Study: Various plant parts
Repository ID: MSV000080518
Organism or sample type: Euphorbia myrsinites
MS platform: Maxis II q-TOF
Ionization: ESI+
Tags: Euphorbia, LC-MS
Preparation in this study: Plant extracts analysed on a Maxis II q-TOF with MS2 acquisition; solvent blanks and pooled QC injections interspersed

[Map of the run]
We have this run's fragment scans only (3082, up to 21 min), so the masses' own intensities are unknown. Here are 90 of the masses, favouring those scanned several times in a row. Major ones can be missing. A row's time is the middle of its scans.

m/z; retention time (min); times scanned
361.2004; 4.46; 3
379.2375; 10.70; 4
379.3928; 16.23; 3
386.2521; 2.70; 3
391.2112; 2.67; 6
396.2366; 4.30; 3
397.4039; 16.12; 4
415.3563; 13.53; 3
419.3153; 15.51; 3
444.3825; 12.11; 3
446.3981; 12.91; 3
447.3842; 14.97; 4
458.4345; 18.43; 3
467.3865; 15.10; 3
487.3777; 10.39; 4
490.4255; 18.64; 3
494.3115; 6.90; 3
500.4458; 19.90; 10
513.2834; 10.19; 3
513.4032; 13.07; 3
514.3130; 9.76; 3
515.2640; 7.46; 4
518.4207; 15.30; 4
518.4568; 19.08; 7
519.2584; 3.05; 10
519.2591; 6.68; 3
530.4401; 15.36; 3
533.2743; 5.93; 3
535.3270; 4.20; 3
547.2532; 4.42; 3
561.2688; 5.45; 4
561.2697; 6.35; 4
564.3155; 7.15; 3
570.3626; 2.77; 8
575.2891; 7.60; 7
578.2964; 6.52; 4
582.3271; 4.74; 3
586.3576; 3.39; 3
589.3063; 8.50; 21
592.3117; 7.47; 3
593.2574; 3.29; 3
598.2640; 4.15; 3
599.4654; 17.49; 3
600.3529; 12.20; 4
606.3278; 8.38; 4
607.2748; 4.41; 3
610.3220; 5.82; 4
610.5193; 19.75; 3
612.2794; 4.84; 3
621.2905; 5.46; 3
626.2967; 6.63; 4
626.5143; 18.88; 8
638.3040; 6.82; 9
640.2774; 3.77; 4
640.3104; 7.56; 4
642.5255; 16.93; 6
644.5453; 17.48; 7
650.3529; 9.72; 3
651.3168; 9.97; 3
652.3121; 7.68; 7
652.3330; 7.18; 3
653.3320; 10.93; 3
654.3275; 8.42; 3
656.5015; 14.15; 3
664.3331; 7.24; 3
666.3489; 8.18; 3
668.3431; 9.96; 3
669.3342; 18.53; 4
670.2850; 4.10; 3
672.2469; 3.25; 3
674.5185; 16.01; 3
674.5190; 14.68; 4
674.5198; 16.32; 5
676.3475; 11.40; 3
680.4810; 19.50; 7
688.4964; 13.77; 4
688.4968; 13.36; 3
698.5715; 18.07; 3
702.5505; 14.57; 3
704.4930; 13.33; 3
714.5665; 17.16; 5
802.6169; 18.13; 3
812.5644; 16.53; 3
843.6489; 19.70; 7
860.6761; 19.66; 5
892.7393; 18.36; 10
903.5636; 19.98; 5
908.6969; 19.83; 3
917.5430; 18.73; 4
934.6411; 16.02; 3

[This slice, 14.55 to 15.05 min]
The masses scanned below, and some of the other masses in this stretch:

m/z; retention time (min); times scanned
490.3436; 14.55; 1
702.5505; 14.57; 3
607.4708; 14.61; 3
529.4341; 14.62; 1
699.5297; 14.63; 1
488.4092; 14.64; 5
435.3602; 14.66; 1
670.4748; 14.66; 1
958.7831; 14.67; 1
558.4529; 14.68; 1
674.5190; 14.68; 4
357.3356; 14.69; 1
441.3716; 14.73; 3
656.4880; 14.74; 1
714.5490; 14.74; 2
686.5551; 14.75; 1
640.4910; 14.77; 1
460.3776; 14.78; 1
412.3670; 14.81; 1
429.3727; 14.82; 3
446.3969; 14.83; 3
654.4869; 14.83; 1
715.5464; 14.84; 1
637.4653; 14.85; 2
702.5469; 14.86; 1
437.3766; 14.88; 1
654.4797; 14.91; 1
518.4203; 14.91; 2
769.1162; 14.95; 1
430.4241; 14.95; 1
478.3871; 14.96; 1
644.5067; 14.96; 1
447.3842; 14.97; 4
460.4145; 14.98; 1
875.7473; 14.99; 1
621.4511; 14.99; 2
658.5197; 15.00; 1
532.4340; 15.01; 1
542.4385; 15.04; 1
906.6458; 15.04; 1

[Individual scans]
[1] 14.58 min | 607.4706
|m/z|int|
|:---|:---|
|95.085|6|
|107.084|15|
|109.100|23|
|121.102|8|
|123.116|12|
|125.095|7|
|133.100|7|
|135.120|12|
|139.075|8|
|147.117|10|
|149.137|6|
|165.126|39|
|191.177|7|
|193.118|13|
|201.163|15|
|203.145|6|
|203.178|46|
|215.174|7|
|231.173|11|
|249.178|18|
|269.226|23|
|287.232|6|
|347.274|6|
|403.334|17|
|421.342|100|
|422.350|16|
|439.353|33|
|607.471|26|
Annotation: Ion formula C40H63O4+; adduct and structure open. Confidence 0.99.
Peak assignments:
- 607.471: precursor
- 439.353: C30H47O2+
- 421.342: C30H45O+
- 403.334: C30H43+
- 269.226: C20H29+
- 231.173: C16H23O+
- 203.178: C15H23+
- 201.163: C15H21+
- 165.126: C11H17O+
- 139.075: C8H11O2+
- 125.095: C8H13O+
- 123.116: C9H15+
- 95.085: C7H11+

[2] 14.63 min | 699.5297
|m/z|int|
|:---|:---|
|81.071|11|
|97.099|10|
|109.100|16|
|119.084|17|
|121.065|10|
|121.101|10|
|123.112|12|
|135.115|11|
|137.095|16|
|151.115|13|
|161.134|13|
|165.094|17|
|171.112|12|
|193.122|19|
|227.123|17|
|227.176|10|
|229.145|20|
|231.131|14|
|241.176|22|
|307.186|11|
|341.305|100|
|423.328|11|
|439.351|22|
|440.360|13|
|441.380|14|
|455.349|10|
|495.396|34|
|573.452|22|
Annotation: Low-mass fragments fit 109.100 C8H13+.

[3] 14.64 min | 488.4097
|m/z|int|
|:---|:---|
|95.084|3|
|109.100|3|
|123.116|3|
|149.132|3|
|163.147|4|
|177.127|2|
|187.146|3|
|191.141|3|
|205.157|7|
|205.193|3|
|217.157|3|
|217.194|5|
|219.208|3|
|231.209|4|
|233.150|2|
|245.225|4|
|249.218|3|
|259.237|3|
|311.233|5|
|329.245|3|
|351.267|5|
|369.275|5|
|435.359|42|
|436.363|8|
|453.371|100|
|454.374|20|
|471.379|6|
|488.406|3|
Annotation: C31H54NO3+; most likely C31H50O3 as [M+NH4]+. No structure assigned. Confidence 0.99.
Peak assignments:
- 488.406: precursor
- 471.379: C31H51O3+
- 453.371: C31H49O2+
- 435.359: C31H47O+
- 245.225: C18H29+
- 231.209: C17H27+
- 217.194: C16H25+
- 205.157: C14H21O+

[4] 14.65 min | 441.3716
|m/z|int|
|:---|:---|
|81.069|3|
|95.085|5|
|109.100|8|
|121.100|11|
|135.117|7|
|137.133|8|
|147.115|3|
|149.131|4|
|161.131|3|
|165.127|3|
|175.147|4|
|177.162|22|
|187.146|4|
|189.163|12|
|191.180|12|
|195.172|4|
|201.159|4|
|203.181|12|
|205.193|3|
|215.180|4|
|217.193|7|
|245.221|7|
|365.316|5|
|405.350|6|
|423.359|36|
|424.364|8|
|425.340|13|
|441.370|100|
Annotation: Ion formula C30H49O2+; adduct and structure open. Confidence 1.00.
Peak assignments:
- 441.370: precursor
- 425.340: C29H45O2+
- 423.359: C30H47O+
- 405.350: C30H45+
- 217.193: C16H25+
- 195.172: C13H23O+
- 189.163: C14H21+
- 187.146: C14H19+
- 177.162: C13H21+
- 175.147: C13H19+
- 165.127: C11H17O+
- 95.085: C7H11+
- 81.069: C6H9+

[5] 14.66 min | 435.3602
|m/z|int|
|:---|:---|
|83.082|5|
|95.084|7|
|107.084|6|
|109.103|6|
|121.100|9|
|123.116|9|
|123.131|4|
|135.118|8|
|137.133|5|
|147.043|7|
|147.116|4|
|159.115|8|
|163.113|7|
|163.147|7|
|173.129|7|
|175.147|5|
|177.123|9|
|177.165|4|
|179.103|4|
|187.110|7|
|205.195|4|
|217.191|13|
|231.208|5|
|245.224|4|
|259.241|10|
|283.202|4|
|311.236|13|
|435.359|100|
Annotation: Ion formula probably C31H47O+. This ion alone may not settle the call.

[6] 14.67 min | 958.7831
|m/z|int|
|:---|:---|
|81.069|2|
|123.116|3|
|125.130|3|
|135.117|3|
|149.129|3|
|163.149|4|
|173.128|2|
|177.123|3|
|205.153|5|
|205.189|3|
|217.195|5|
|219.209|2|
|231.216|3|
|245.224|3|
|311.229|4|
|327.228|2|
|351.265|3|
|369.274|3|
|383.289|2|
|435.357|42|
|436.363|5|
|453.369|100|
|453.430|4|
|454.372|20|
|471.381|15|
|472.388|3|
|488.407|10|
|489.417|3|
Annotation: Ion formula probably C62H104NO6+.
Peak assignments:
- 488.407: C31H54NO3+
- 471.381: C31H51O3+
- 453.369: C31H49O2+
- 217.195: C16H25+

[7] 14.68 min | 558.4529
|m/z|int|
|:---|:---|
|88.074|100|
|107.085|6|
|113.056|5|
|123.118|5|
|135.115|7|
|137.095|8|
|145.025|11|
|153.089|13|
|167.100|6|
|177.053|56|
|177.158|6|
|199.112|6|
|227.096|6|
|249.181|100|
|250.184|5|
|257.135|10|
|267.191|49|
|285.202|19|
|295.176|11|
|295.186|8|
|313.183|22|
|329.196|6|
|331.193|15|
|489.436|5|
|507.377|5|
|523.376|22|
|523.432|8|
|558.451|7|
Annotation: Low-mass fragments fit 107.085 C8H11+, 88.074 C4H10NO+.

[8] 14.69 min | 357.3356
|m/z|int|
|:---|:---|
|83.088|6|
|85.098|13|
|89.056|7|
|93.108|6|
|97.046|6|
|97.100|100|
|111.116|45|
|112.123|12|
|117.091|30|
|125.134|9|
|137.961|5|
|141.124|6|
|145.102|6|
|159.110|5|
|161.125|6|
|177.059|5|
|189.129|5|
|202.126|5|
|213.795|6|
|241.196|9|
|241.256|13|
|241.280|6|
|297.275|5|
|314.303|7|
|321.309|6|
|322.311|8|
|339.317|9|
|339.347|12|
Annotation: Ion formula probably C22H45O3+. Much of the strong signal is not assigned to this ion.

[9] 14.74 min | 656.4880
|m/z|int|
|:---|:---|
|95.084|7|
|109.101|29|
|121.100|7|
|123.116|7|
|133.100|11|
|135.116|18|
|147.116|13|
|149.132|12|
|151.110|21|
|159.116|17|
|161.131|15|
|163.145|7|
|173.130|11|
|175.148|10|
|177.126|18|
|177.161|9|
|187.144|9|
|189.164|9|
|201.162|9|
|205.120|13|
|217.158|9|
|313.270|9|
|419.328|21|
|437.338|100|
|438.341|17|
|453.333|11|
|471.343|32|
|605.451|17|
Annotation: Low-mass fragments fit 159.116 C12H15+, 147.116 C11H15+, 135.116 C10H15+, 123.116 C9H15+, 109.101 C8H13+.

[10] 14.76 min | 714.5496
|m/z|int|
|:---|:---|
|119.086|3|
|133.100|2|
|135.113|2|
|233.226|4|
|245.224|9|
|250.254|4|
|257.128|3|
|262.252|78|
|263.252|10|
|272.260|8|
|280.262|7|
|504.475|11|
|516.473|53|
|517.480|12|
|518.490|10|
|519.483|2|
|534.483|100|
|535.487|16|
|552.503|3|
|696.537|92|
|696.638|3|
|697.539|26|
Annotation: C40H76NO9+; most likely C40H75NO9 as [M+H]+. No structure assigned. Confidence 0.98. Likely class: Sphingolipids.
Peak assignments:
- 696.537: C40H74NO8+
- 534.483: C34H64NO3+
- 518.490: C34H64NO2+
- 517.480: C31H65O5+
- 504.475: C33H62NO2+
- 280.262: C18H34NO+
- 262.252: C18H32N+
- 245.224: C18H29+
- 233.226: C17H29+

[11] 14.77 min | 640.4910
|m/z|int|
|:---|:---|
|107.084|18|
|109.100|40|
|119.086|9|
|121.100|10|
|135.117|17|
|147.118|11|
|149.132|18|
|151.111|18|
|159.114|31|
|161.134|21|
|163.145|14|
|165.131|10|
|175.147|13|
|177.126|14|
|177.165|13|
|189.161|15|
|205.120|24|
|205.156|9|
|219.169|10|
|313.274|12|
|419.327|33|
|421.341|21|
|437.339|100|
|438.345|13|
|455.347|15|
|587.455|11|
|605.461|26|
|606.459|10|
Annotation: Ion formula probably C40H66NO5+. Confidence 0.79.
Peak assignments:
- 606.459: C40H62O4+•
- 587.455: C36H61NO5+•
- 455.347: C30H47O3+
- 438.345: C30H46O2+•
- 437.339: C30H45O2+
- 419.327: C30H43O+
- 313.274: C19H37O3+
- 177.126: C12H17O+
- 175.147: C13H19+
- 151.111: C10H15O+
- 135.117: C10H15+

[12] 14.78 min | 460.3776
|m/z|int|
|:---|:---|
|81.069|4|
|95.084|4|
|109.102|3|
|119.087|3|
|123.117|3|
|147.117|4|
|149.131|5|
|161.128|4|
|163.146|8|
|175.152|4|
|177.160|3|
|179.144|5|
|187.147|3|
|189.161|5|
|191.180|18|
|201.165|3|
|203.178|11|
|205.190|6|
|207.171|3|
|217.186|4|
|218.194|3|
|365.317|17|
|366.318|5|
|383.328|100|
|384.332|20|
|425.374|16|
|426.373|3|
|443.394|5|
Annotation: Tentative formulas, best first: C29H50NO3+ 0.87. If right, neutral C29H49NO3, [M+H]+. If C29H50NO3+: assigned product ions: 383.328 C27H43O+, 365.317 C27H41+, 203.178 C15H23+, 81.069 C6H9+.

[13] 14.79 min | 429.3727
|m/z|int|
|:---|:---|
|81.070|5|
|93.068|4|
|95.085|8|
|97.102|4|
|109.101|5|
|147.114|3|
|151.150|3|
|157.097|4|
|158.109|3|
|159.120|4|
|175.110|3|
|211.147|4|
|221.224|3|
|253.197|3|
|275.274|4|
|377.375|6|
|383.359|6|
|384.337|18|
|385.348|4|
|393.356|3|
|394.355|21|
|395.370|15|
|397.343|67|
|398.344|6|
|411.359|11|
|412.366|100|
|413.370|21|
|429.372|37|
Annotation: Ion formula C29H49O2+; adduct and structure open. Confidence 1.00. Likely class: Steroids and steroid derivatives.
Peak assignments:
- 429.372: precursor
- 412.366: C29H48O+•
- 411.359: C29H47O+
- 397.343: C28H45O+
- 394.355: C29H46+•
- 384.337: C27H44O+•
- 109.101: C8H13+
- 95.085: C7H11+
- 81.070: C6H9+

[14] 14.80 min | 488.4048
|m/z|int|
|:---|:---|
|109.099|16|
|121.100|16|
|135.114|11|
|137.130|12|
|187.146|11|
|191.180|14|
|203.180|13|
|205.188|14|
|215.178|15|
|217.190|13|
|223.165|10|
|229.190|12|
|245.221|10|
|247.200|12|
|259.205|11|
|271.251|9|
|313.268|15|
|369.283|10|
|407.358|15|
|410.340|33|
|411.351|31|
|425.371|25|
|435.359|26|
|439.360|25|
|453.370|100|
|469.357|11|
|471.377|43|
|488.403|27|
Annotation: Losses from the precursor: NH3 to 471.377.

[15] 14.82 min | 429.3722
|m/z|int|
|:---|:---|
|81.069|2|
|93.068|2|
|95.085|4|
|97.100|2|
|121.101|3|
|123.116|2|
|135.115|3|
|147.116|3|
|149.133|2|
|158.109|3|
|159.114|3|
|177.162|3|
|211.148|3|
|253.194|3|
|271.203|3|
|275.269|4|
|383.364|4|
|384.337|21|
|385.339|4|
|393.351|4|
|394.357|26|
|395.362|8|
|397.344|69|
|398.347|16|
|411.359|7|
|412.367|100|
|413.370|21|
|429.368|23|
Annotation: Ion formula C29H49O2+; adduct and structure open. Confidence 1.00. Likely class: Steroids and steroid derivatives.
Peak assignments:
- 429.368: precursor
- 412.367: C29H48O+•
- 411.359: C29H47O+
- 397.344: C28H45O+
- 394.357: C29H46+•
- 384.337: C27H44O+•
- 383.364: C28H47+

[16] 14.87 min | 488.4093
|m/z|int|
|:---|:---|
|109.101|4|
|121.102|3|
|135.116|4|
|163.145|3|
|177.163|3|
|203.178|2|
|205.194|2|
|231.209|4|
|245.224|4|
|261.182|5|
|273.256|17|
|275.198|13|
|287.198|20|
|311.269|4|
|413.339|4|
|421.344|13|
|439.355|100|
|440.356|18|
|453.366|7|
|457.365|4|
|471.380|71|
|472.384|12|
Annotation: C31H54NO3+; most likely C31H50O3 as [M+NH4]+. No structure assigned. Confidence 0.93.
Peak assignments:
- 471.380: C31H51O3+
- 439.355: C30H47O2+
- 421.344: C30H45O+
- 413.339: C28H45O2+
- 287.198: C19H27O2+
- 275.198: C18H27O2+
- 273.256: C20H33+
- 261.182: C17H25O2+
- 245.224: C18H29+
- 135.116: C10H15+
- 109.101: C8H13+

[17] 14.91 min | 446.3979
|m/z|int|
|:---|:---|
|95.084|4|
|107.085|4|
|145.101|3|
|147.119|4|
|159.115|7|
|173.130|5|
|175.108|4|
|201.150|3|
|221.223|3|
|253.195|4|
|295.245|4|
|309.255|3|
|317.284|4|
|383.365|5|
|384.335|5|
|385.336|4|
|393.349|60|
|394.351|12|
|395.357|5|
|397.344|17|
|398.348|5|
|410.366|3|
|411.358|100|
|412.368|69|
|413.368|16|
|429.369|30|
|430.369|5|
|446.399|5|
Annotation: Ion formula C29H52NO2+; adduct and structure open. Confidence 0.98.
Peak assignments:
- 446.399: precursor
- 429.369: C29H49O2+
- 412.368: C29H48O+•
- 411.358: C29H47O+
- 397.344: C28H45O+
- 393.349: C29H45+
- 383.365: C28H47+
- 317.284: C22H37O+
- 107.085: C8H11+

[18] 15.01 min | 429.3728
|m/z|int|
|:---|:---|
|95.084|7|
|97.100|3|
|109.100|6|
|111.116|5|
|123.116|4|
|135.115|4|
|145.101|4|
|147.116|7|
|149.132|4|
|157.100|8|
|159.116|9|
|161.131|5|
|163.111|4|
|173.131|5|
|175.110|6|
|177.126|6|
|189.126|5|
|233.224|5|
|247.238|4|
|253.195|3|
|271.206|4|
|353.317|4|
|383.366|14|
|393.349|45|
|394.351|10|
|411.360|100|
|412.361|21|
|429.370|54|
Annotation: Ion formula C29H49O2+; adduct and structure open. Confidence 1.00.
Peak assignments:
- 429.370: precursor
- 411.360: C29H47O+
- 393.349: C29H45+
- 383.366: C28H47+
- 233.224: C17H29+
- 189.126: C13H17O+
- 177.126: C12H17O+
- 175.110: C12H15O+
- 173.131: C13H17+
- 159.116: C12H15+
- 157.100: C12H13+
- 147.116: C11H15+
- 111.116: C8H15+
- 109.100: C8H13+
- 95.084: C7H11+

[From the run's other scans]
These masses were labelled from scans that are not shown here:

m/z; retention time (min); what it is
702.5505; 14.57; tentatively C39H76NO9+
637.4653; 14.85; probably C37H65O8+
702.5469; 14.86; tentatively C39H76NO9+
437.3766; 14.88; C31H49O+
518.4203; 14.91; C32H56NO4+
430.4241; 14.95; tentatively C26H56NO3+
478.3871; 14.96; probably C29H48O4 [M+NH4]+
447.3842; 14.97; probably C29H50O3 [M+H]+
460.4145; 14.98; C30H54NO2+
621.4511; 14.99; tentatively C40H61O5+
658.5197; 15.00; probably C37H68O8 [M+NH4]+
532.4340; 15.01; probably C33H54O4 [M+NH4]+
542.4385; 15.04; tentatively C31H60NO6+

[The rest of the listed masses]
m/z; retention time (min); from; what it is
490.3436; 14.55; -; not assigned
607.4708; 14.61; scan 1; C40H63O4+
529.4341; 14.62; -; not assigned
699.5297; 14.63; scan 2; not assigned
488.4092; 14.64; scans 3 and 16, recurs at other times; probably C31H50O3 [M+NH4]+ (perhaps background, or a peak's tail)
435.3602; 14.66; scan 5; tentatively C31H47O+
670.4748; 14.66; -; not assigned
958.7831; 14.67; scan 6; tentatively C62H104NO6+
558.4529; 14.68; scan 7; not assigned
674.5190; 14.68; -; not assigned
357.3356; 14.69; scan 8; tentatively C22H45O3+ (the spectrum may be mixed)
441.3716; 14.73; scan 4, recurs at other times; C30H49O2+ (perhaps background, or a peak's tail)
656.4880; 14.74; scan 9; not assigned
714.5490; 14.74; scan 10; probably C40H75NO9 [M+H]+
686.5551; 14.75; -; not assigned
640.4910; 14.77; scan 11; tentatively C40H66NO5+
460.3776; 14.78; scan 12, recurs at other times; not assigned (perhaps background, or a peak's tail)
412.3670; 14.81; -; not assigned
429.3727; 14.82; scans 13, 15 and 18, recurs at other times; C29H49O2+ (perhaps background, or a peak's tail)
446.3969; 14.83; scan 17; C29H52NO2+
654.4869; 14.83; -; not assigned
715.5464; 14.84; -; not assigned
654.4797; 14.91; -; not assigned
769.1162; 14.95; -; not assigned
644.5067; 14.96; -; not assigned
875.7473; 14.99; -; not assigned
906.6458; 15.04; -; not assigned